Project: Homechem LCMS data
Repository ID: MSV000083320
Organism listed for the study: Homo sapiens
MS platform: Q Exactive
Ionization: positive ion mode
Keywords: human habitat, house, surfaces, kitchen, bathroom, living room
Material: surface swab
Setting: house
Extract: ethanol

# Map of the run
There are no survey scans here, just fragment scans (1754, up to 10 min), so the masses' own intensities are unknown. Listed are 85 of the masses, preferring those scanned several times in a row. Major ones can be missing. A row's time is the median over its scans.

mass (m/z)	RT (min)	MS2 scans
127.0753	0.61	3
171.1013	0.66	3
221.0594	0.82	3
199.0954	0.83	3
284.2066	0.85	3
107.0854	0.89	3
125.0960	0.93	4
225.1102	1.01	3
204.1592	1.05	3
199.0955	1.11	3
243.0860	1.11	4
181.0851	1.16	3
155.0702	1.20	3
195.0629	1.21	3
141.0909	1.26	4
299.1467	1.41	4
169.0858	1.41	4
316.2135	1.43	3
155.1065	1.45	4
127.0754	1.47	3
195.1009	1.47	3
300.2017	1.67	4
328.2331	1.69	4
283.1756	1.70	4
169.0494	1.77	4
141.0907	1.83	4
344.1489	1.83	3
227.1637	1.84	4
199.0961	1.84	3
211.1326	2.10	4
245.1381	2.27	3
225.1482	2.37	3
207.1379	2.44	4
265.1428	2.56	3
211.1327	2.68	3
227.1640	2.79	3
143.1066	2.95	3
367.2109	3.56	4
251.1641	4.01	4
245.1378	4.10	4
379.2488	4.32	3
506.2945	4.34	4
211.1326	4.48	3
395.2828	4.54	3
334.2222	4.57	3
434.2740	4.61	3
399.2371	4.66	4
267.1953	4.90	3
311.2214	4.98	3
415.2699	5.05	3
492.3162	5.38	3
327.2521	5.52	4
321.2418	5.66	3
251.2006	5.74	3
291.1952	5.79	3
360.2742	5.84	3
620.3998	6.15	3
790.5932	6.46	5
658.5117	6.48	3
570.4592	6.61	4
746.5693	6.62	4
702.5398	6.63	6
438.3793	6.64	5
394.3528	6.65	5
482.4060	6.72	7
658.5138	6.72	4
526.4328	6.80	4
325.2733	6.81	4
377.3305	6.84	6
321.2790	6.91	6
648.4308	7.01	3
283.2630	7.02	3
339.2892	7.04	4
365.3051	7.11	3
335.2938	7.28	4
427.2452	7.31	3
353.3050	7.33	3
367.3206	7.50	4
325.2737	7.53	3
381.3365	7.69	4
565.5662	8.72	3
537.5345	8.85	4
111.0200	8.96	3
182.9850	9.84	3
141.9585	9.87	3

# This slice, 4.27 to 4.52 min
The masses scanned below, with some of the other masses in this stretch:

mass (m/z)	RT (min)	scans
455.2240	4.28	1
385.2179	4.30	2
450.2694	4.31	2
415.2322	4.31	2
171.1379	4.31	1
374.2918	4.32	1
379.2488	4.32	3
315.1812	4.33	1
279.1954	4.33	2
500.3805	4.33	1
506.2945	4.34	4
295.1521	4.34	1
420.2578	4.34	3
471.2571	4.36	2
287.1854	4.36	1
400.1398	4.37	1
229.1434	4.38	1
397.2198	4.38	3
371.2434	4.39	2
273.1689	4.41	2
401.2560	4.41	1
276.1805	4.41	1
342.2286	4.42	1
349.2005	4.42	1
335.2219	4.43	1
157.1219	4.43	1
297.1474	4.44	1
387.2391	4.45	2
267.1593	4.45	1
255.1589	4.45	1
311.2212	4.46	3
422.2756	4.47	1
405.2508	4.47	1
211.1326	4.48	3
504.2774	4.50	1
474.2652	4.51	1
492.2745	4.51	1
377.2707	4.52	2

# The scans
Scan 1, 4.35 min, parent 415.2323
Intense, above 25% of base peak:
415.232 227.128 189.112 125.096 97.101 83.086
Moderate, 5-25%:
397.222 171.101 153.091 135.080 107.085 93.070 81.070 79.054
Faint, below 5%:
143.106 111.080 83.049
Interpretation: Composition C21H35O8+; not identified further. (p = 0.94).
Assigned peaks:
415.232 = C21H35O8+ (precursor)
397.222 = C21H33O7+ (loss of H2O)
227.128 = C12H19O4+ (loss of C9H16O4)
189.112 = C9H17O4+
171.101 = C9H15O3+
153.091 = C9H13O2+
143.106 = C8H15O2+
107.085 = C8H11+
97.101 = C7H13+
93.070 = C7H9+
83.086 = C6H11+
81.070 = C6H9+
79.054 = C6H7+

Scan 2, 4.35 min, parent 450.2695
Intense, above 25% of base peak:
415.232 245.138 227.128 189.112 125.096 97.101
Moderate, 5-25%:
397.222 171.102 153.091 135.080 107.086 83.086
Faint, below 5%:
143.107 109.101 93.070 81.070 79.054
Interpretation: Ion formula probably C21H40NO9+.
Assigned peaks:
415.232 = C21H35O8+ (loss of H2O + NH3)
397.222 = C21H33O7+ (loss of 2 H2O + NH3)
245.138 = C12H21O5+
227.128 = C12H19O4+
189.112 = C9H17O4+
171.102 = C9H15O3+
153.091 = C9H13O2+
107.086 = C8H11+
97.101 = C7H13+
83.086 = C6H11+

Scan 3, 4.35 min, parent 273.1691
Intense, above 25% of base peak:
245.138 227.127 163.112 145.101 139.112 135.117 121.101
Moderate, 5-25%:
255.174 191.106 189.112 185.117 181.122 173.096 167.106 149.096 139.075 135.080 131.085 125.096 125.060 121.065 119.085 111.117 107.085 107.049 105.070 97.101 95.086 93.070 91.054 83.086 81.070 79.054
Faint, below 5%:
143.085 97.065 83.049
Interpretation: Likely formula C14H24O5 ([M+H]+, ion C14H25O5+). (p = 0.96).
Assigned peaks:
245.138 = C12H21O5+ (loss of C2H4)
227.127 = C12H19O4+ (loss of C2H6O)
191.106 = C12H15O2+
189.112 = C9H17O4+ (loss of C5H8O)
185.117 = C10H17O3+ (loss of C4H8O2)
181.122 = C11H17O2+ (loss of C3H8O3)
173.096 = C12H13O+
167.106 = C10H15O2+ (loss of C4H10O3)
163.112 = C11H15O+
149.096 = C10H13O+
145.101 = C11H13+
143.085 = C11H11+
139.112 = C9H15O+ (loss of C5H10O4)
139.075 = C8H11O2+ (loss of C6H14O3)
135.117 = C10H15+ (loss of C4H10O5)
131.085 = C10H11+
125.060 = C7H9O2+ (loss of C7H16O3)
121.065 = C8H9O+
119.085 = C9H11+
111.117 = C8H15+ (loss of C6H10O5)
107.085 = C8H11+ (loss of C6H14O5)
107.049 = C7H7O+
105.070 = C8H9+
97.101 = C7H13+ (loss of C7H12O5)
97.065 = C6H9O+ (loss of C8H16O4)
95.086 = C7H11+ (loss of C7H14O5)
93.070 = C7H9+ (loss of C7H16O5)
91.054 = C7H7+
83.086 = C6H11+ (loss of C8H14O5)
83.049 = C5H7O+ (loss of C9H18O4)
81.070 = C6H9+ (loss of C8H16O5)
79.054 = C6H7+ (loss of C8H18O5)

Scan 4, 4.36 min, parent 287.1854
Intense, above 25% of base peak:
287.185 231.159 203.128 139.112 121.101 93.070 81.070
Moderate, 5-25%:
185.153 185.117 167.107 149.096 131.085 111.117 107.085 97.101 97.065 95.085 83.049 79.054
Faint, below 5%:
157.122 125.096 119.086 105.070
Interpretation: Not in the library, but it fragments like 10-Methoxy-10-oxodecanoic acid (COC(=O)CCCCCCCCC(=O)O) offset by +70.0419 = +C4H6O. So [M+H]+ of C15H26O5. The link is tentative.
Assigned peaks:
287.185 = C15H27O5+ (precursor)
203.128 = C10H19O4+ (loss of C5H8O)
185.117 = C10H17O3+ (loss of C5H10O2)
167.107 = C10H15O2+ (loss of C5H12O3)
149.096 = C10H13O+
139.112 = C9H15O+ (loss of C6H12O4)
131.085 = C10H11+
119.086 = C9H11+
111.117 = C8H15+ (loss of C7H12O5)
107.085 = C8H11+ (loss of C7H16O5)
105.070 = C8H9+
97.101 = C7H13+ (loss of C8H14O5)
97.065 = C6H9O+ (loss of C9H18O4)
95.085 = C7H11+ (loss of C8H16O5)
93.070 = C7H9+ (loss of C8H18O5)
83.049 = C5H7O+
81.070 = C6H9+
79.054 = C6H7+

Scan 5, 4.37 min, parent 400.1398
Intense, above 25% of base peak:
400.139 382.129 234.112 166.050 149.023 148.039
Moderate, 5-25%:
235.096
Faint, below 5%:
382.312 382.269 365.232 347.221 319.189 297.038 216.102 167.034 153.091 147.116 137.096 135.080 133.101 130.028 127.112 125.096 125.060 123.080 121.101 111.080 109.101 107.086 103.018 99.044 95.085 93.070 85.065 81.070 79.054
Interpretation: Likely formula C21H21NO7 ([M+H]+, ion C21H22NO7+). (p = 0.86).
Assigned peaks:
400.139 = C21H22NO7+ (precursor)
382.129 = C21H20NO6+ (loss of H2O)
235.096 = C13H15O4+ (loss of C8H7NO3)
234.112 = C13H16NO3+ (loss of C8H6O4)
216.102 = C13H14NO2+ (loss of C8H8O5)
166.050 = C8H8NO3+
149.023 = C8H5O3+
148.039 = C8H6NO2+

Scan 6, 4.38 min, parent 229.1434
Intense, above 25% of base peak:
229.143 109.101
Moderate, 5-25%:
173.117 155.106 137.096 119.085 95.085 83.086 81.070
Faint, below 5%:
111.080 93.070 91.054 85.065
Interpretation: Composition C12H21O4+; not identified further. (p = 1.00).
Assigned peaks:
229.143 = C12H21O4+ (precursor)
173.117 = C9H17O3+ (loss of C3H4O)
155.106 = C9H15O2+ (loss of C3H6O2)
137.096 = C9H13O+ (loss of C3H8O3)
119.085 = C9H11+
111.080 = C7H11O+ (loss of C5H10O3)
109.101 = C8H13+ (loss of C4H8O4)
95.085 = C7H11+ (loss of C5H10O4)
91.054 = C7H7+
83.086 = C6H11+ (loss of C6H10O4)
81.070 = C6H9+ (loss of C6H12O4)

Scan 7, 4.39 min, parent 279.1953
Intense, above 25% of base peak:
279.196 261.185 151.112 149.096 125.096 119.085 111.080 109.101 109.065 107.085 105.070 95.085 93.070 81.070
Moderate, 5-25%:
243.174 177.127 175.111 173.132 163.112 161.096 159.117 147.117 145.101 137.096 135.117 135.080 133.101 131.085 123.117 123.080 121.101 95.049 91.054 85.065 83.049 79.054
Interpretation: Composition C17H27O3+; not identified further. (p = 1.00).
Assigned peaks:
279.196 = C17H27O3+ (precursor)
261.185 = C17H25O2+ (loss of H2O)
243.174 = C17H23O+ (loss of 2 H2O)
177.127 = C12H17O+ (loss of C5H10O2)
175.111 = C12H15O+ (loss of C5H12O2)
173.132 = C13H17+ (loss of C4H10O3)
163.112 = C11H15O+ (loss of C6H12O2)
161.096 = C11H13O+ (loss of C6H14O2)
159.117 = C12H15+ (loss of C5H12O3)
151.112 = C10H15O+ (loss of C7H12O2)
149.096 = C10H13O+ (loss of C7H14O2)
147.117 = C11H15+ (loss of C6H12O3)
145.101 = C11H13+ (loss of C6H14O3)
137.096 = C9H13O+ (loss of C8H14O2)
135.117 = C10H15+ (loss of C7H12O3)
131.085 = C10H11+ (loss of C7H16O3)
123.117 = C9H15+ (loss of C8H12O3)
119.085 = C9H11+ (loss of C8H16O3)
111.080 = C7H11O+ (loss of C10H16O2)
109.101 = C8H13+ (loss of C9H14O3)
109.065 = C7H9O+ (loss of C10H18O2)
107.085 = C8H11+ (loss of C9H16O3)
105.070 = C8H9+ (loss of C9H18O3)
95.085 = C7H11+ (loss of C10H16O3)
95.049 = C6H7O+ (loss of C11H20O2)
93.070 = C7H9+ (loss of C10H18O3)
91.054 = C7H7+ (loss of C10H20O3)
85.065 = C5H9O+ (loss of C12H18O2)
83.049 = C5H7O+ (loss of C12H20O2)
81.070 = C6H9+ (loss of C11H18O3)
79.054 = C6H7+

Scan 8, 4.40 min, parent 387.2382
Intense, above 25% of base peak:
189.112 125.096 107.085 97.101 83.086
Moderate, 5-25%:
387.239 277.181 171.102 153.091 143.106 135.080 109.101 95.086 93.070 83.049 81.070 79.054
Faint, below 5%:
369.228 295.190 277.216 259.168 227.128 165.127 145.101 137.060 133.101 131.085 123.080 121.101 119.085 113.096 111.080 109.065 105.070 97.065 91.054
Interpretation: Composition C20H35O7+; not identified further. (p = 1.00).
Assigned peaks:
387.239 = C20H35O7+ (precursor)
369.228 = C20H33O6+ (loss of H2O)
277.216 = C18H29O2+ (loss of C2H6O5)
227.128 = C12H19O4+ (loss of C8H16O3)
189.112 = C9H17O4+ (loss of C11H18O3)
171.102 = C9H15O3+
153.091 = C9H13O2+
143.106 = C8H15O2+
111.080 = C7H11O+
109.101 = C8H13+
107.085 = C8H11+
97.101 = C7H13+
95.086 = C7H11+
93.070 = C7H9+
83.086 = C6H11+
83.049 = C5H7O+
81.070 = C6H9+
79.054 = C6H7+

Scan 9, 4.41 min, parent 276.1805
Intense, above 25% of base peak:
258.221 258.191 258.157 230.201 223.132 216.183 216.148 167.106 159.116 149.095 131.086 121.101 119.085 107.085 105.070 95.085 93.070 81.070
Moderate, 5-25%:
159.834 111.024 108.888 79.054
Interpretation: Composition C13H26NO5+; not identified further. This ion alone may not settle the call. (p = 0.93).
Assigned peaks:
223.132 = C13H19O3+ (loss of 2 H2O + NH3)
167.106 = C10H15O2+
159.116 = C12H15+
149.095 = C10H13O+
131.086 = C10H11+
119.085 = C9H11+
107.085 = C8H11+
105.070 = C8H9+
95.085 = C7H11+ (loss of C6H15NO5)
93.070 = C7H9+
81.070 = C6H9+ (loss of C7H17NO5)
79.054 = C6H7+

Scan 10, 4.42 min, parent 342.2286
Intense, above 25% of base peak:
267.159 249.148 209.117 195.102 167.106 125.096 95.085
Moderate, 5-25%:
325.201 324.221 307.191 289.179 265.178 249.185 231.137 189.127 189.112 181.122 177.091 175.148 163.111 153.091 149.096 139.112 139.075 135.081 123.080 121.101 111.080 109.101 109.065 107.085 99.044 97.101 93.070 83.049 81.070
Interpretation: Composition C18H32NO5+; not identified further. (p = 0.94).
Assigned peaks:
325.201 = C18H29O5+ (loss of NH3)
307.191 = C18H27O4+ (loss of H2O + NH3)
289.179 = C18H25O3+ (loss of 2 H2O + NH3)
267.159 = C15H23O4+ (loss of C3H9NO)
265.178 = C16H25O3+ (loss of C2H7NO2)
249.185 = C16H25O2+ (loss of C2H7NO3)
249.148 = C15H21O3+
231.137 = C15H19O2+
209.117 = C12H17O3+ (loss of C6H15NO2)
195.102 = C11H15O3+ (loss of C7H17NO2)
189.112 = C9H17O4+ (loss of C9H15NO)
181.122 = C11H17O2+ (loss of C7H15NO3)
177.091 = C11H13O2+
175.148 = C13H19+ (loss of C5H13NO5)
167.106 = C10H15O2+ (loss of C8H17NO3)
153.091 = C9H13O2+ (loss of C9H19NO3)
149.096 = C10H13O+ (loss of C8H19NO4)
139.112 = C9H15O+
139.075 = C8H11O2+
111.080 = C7H11O+
109.101 = C8H13+
109.065 = C7H9O+
107.085 = C8H11+
99.044 = C5H7O2+
97.101 = C7H13+
95.085 = C7H11+
93.070 = C7H9+
83.049 = C5H7O+
81.070 = C6H9+

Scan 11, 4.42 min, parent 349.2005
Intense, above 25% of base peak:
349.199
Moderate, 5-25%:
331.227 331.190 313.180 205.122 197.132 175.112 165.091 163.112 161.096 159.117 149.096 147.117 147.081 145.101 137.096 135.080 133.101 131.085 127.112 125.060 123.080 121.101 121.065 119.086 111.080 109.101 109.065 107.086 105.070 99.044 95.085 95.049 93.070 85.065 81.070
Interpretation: Composition C20H29O5+; not identified further. (p = 0.99).
Assigned peaks:
349.199 = C20H29O5+ (precursor)
331.190 = C20H27O4+ (loss of H2O)
313.180 = C20H25O3+ (loss of 2 H2O)
205.122 = C13H17O2+ (loss of C7H12O3)
197.132 = C15H17+ (loss of C5H12O5)
175.112 = C12H15O+ (loss of C8H14O4)
165.091 = C10H13O2+ (loss of C10H16O3)
163.112 = C11H15O+ (loss of C9H14O4)
161.096 = C11H13O+ (loss of C9H16O4)
159.117 = C12H15+ (loss of C8H14O5)
149.096 = C10H13O+
147.117 = C11H15+
147.081 = C10H11O+
145.101 = C11H13+
137.096 = C9H13O+
131.085 = C10H11+
127.112 = C8H15O+
125.060 = C7H9O2+
121.065 = C8H9O+
119.086 = C9H11+
111.080 = C7H11O+
109.101 = C8H13+
109.065 = C7H9O+
107.086 = C8H11+
105.070 = C8H9+
99.044 = C5H7O2+
95.085 = C7H11+
95.049 = C6H7O+
93.070 = C7H9+
85.065 = C5H9O+
81.070 = C6H9+

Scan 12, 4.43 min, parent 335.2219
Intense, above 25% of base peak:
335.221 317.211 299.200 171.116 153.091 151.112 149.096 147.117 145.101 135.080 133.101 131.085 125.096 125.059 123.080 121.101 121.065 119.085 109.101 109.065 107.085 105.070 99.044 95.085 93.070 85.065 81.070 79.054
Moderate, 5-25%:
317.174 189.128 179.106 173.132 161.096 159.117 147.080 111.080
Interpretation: Composition C20H31O4+; not identified further. (p = 1.00).
Assigned peaks:
335.221 = C20H31O4+ (precursor)
317.211 = C20H29O3+ (loss of H2O)
299.200 = C20H27O2+ (loss of 2 H2O)
189.128 = C13H17O+ (loss of C7H14O3)
179.106 = C11H15O2+ (loss of C9H16O2)
173.132 = C13H17+ (loss of C7H14O4)
171.116 = C13H15+ (loss of C7H16O4)
161.096 = C11H13O+ (loss of C9H18O3)
159.117 = C12H15+ (loss of C8H16O4)
153.091 = C9H13O2+ (loss of C11H18O2)
151.112 = C10H15O+ (loss of C10H16O3)
149.096 = C10H13O+ (loss of C10H18O3)
147.117 = C11H15+ (loss of C9H16O4)
147.080 = C10H11O+ (loss of C10H20O3)
145.101 = C11H13+ (loss of C9H18O4)
131.085 = C10H11+
125.059 = C7H9O2+
121.065 = C8H9O+
119.085 = C9H11+
111.080 = C7H11O+
109.101 = C8H13+
109.065 = C7H9O+
107.085 = C8H11+
105.070 = C8H9+
99.044 = C5H7O2+
95.085 = C7H11+
93.070 = C7H9+
85.065 = C5H9O+
81.070 = C6H9+
79.054 = C6H7+

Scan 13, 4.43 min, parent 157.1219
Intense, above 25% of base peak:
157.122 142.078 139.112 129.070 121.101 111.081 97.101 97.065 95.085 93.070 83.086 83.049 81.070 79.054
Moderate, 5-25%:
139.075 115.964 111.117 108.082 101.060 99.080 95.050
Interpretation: Likely formula C9H16O2 ([M+H]+, ion C9H17O2+). (p = 0.99). Likely class: Lactones.
Possible structures for C9H16O2 [M+H]+ (probability):
Delta-nonalactone, CCCCC1CCCC(=O)O1 (0.42)
-Nonanolactone, CCCCCC1CCC(=O)O1 (0.08)
4-Oxononanal, CCCCCC(=O)CCC=O (0.03)
something else (0.47)
Assigned peaks:
157.122 = C9H17O2+ (precursor)
139.112 = C9H15O+ (loss of H2O)
111.117 = C8H15+ (loss of CH2O2)
111.081 = C7H11O+ (loss of C2H6O)
101.060 = C5H9O2+ (loss of C4H8)
99.080 = C6H11O+ (loss of C3H6O)
97.101 = C7H13+ (loss of C2H4O2)
97.065 = C6H9O+ (loss of C3H8O)
95.085 = C7H11+ (loss of C2H6O2)
95.050 = C6H7O+
93.070 = C7H9+
83.086 = C6H11+ (loss of C3H6O2)
83.049 = C5H7O+ (loss of C4H10O)
81.070 = C6H9+ (loss of C3H8O2)
79.054 = C6H7+

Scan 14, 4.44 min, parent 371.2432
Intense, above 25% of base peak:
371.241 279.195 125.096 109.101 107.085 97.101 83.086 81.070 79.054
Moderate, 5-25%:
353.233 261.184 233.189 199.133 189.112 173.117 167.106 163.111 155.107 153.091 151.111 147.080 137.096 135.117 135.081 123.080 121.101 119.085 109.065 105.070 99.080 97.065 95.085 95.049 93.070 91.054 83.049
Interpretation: Composition C20H35O6+; not identified further. This ion alone may not settle the call. (p = 0.97).
Assigned peaks:
371.241 = C20H35O6+ (precursor)
353.233 = C20H33O5+ (loss of H2O)
279.195 = C17H27O3+ (loss of C3H8O3)
261.184 = C17H25O2+
233.189 = C16H25O+ (loss of C4H10O5)
199.133 = C11H19O3+ (loss of C9H16O3)
189.112 = C9H17O4+ (loss of C11H18O2)
173.117 = C9H17O3+ (loss of C11H18O3)
167.106 = C10H15O2+
163.111 = C11H15O+
155.107 = C9H15O2+
153.091 = C9H13O2+
151.111 = C10H15O+
147.080 = C10H11O+
137.096 = C9H13O+
135.117 = C10H15+
119.085 = C9H11+
109.101 = C8H13+
109.065 = C7H9O+
107.085 = C8H11+
105.070 = C8H9+
99.080 = C6H11O+
97.101 = C7H13+
97.065 = C6H9O+
95.085 = C7H11+
95.049 = C6H7O+
93.070 = C7H9+
91.054 = C7H7+
83.086 = C6H11+
83.049 = C5H7O+
81.070 = C6H9+
79.054 = C6H7+

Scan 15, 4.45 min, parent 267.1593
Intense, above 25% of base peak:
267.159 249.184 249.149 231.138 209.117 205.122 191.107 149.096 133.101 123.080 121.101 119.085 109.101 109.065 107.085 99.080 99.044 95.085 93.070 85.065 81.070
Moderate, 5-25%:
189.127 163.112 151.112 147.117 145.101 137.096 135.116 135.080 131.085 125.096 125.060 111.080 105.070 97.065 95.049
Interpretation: Ion formula probably C15H23O4+. (p = 0.80).
Assigned peaks:
267.159 = C15H23O4+ (precursor)
249.149 = C15H21O3+ (loss of H2O)
231.138 = C15H19O2+ (loss of 2 H2O)
209.117 = C12H17O3+ (loss of C3H6O)
205.122 = C13H17O2+ (loss of C2H6O2)
191.107 = C12H15O2+ (loss of C3H8O2)
189.127 = C13H17O+ (loss of C2H6O3)
163.112 = C11H15O+ (loss of C4H8O3)
151.112 = C10H15O+ (loss of C5H8O3)
149.096 = C10H13O+ (loss of C5H10O3)
147.117 = C11H15+ (loss of C4H8O4)
145.101 = C11H13+ (loss of C4H10O4)
137.096 = C9H13O+ (loss of C6H10O3)
135.116 = C10H15+ (loss of C5H8O4)
131.085 = C10H11+ (loss of C5H12O4)
125.060 = C7H9O2+ (loss of C8H14O2)
119.085 = C9H11+ (loss of C6H12O4)
111.080 = C7H11O+ (loss of C8H12O3)
109.101 = C8H13+ (loss of C7H10O4)
109.065 = C7H9O+ (loss of C8H14O3)
107.085 = C8H11+ (loss of C7H12O4)
105.070 = C8H9+ (loss of C7H14O4)
99.080 = C6H11O+ (loss of C9H12O3)
99.044 = C5H7O2+ (loss of C10H16O2)
97.065 = C6H9O+ (loss of C9H14O3)
95.085 = C7H11+ (loss of C8H12O4)
95.049 = C6H7O+ (loss of C9H16O3)
93.070 = C7H9+ (loss of C8H14O4)
85.065 = C5H9O+ (loss of C10H14O3)
81.070 = C6H9+ (loss of C9H14O4)

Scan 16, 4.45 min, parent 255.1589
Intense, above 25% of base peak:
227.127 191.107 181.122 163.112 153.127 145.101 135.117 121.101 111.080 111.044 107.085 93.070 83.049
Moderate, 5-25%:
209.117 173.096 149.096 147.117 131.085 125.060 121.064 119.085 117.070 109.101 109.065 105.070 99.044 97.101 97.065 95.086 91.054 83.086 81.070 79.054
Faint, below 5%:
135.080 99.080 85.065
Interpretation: Ion formula probably C14H23O4+. (p = 0.78).
Assigned peaks:
227.127 = C12H19O4+ (loss of C2H4)
209.117 = C12H17O3+ (loss of C2H6O)
191.107 = C12H15O2+
181.122 = C11H17O2+ (loss of C3H6O2)
173.096 = C12H13O+
163.112 = C11H15O+ (loss of C3H8O3)
153.127 = C10H17O+ (loss of C4H6O3)
149.096 = C10H13O+ (loss of C4H10O3)
147.117 = C11H15+ (loss of C3H8O4)
145.101 = C11H13+
135.117 = C10H15+ (loss of C4H8O4)
131.085 = C10H11+
125.060 = C7H9O2+ (loss of C7H14O2)
121.064 = C8H9O+ (loss of C6H14O3)
119.085 = C9H11+ (loss of C5H12O4)
117.070 = C9H9+
111.080 = C7H11O+ (loss of C7H12O3)
111.044 = C6H7O2+ (loss of C8H16O2)
109.101 = C8H13+ (loss of C6H10O4)
109.065 = C7H9O+ (loss of C7H14O3)
107.085 = C8H11+ (loss of C6H12O4)
105.070 = C8H9+ (loss of C6H14O4)
99.080 = C6H11O+ (loss of C8H12O3)
99.044 = C5H7O2+ (loss of C9H16O2)
97.101 = C7H13+ (loss of C7H10O4)
97.065 = C6H9O+ (loss of C8H14O3)
95.086 = C7H11+ (loss of C7H12O4)
93.070 = C7H9+ (loss of C7H14O4)
91.054 = C7H7+ (loss of C7H16O4)
85.065 = C5H9O+ (loss of C9H14O3)
83.086 = C6H11+ (loss of C8H12O4)
83.049 = C5H7O+ (loss of C9H16O3)
81.070 = C6H9+ (loss of C8H14O4)
79.054 = C6H7+ (loss of C8H16O4)

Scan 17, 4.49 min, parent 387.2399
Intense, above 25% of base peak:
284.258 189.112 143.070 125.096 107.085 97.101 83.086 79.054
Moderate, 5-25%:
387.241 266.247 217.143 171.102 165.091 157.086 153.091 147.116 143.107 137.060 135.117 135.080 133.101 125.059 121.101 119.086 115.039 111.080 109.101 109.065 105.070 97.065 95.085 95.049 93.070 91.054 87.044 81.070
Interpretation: Likely formula C20H34O7 ([M+H]+, ion C20H35O7+). (p = 0.92).
Possible structures for C20H34O7 [M+H]+ (probability):
CCOC(=O)CCCCCCCC(=O)OC(=O)CCCCCCCC(=O)O (in silico) (0.14)
something else (0.86)
Assigned peaks:
387.241 = C20H35O7+ (precursor)
217.143 = C11H21O4+ (loss of C9H14O3)
189.112 = C9H17O4+ (loss of C11H18O3)
171.102 = C9H15O3+
165.091 = C10H13O2+
157.086 = C8H13O3+
153.091 = C9H13O2+
147.116 = C11H15+
143.107 = C8H15O2+
143.070 = C7H11O3+
137.060 = C8H9O2+
135.117 = C10H15+
125.059 = C7H9O2+
119.086 = C9H11+
115.039 = C5H7O3+
111.080 = C7H11O+
109.101 = C8H13+
109.065 = C7H9O+
107.085 = C8H11+
105.070 = C8H9+
97.101 = C7H13+
97.065 = C6H9O+
95.085 = C7H11+
95.049 = C6H7O+
93.070 = C7H9+
91.054 = C7H7+
87.044 = C4H7O2+
83.086 = C6H11+
81.070 = C6H9+
79.054 = C6H7+

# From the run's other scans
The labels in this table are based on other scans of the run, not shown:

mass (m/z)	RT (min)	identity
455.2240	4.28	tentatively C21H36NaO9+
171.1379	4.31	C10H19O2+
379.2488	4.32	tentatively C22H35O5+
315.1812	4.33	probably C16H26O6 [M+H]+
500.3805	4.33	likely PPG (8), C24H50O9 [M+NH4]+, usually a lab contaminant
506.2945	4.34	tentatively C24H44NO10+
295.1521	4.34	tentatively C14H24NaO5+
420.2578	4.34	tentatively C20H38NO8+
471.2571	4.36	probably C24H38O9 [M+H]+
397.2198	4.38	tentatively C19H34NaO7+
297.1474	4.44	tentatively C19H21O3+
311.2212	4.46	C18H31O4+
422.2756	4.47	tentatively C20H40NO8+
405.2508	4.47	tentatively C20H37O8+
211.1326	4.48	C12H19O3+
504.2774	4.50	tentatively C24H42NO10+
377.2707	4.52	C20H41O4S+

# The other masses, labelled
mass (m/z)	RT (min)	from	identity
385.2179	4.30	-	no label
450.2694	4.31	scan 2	tentatively C21H40NO9+
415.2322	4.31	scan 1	C21H35O8+
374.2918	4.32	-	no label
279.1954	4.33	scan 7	C17H27O3+
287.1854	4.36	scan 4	probably C15H26O5 [M+H]+
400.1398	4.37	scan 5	probably C21H21NO7 [M+H]+
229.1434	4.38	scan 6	C12H21O4+
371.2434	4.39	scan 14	probably C20H35O6+
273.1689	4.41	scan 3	probably C14H24O5 [M+H]+
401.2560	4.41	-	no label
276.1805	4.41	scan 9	probably C13H26NO5+
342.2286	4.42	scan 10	C18H32NO5+
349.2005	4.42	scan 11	C20H29O5+
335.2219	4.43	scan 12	C20H31O4+
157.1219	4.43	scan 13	probably C9H16O2 [M+H]+
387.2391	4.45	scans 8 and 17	probably C20H34O7 [M+H]+
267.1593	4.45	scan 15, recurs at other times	tentatively C15H23O4+ (perhaps background, or a peak's tail)
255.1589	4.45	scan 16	tentatively C14H23O4+
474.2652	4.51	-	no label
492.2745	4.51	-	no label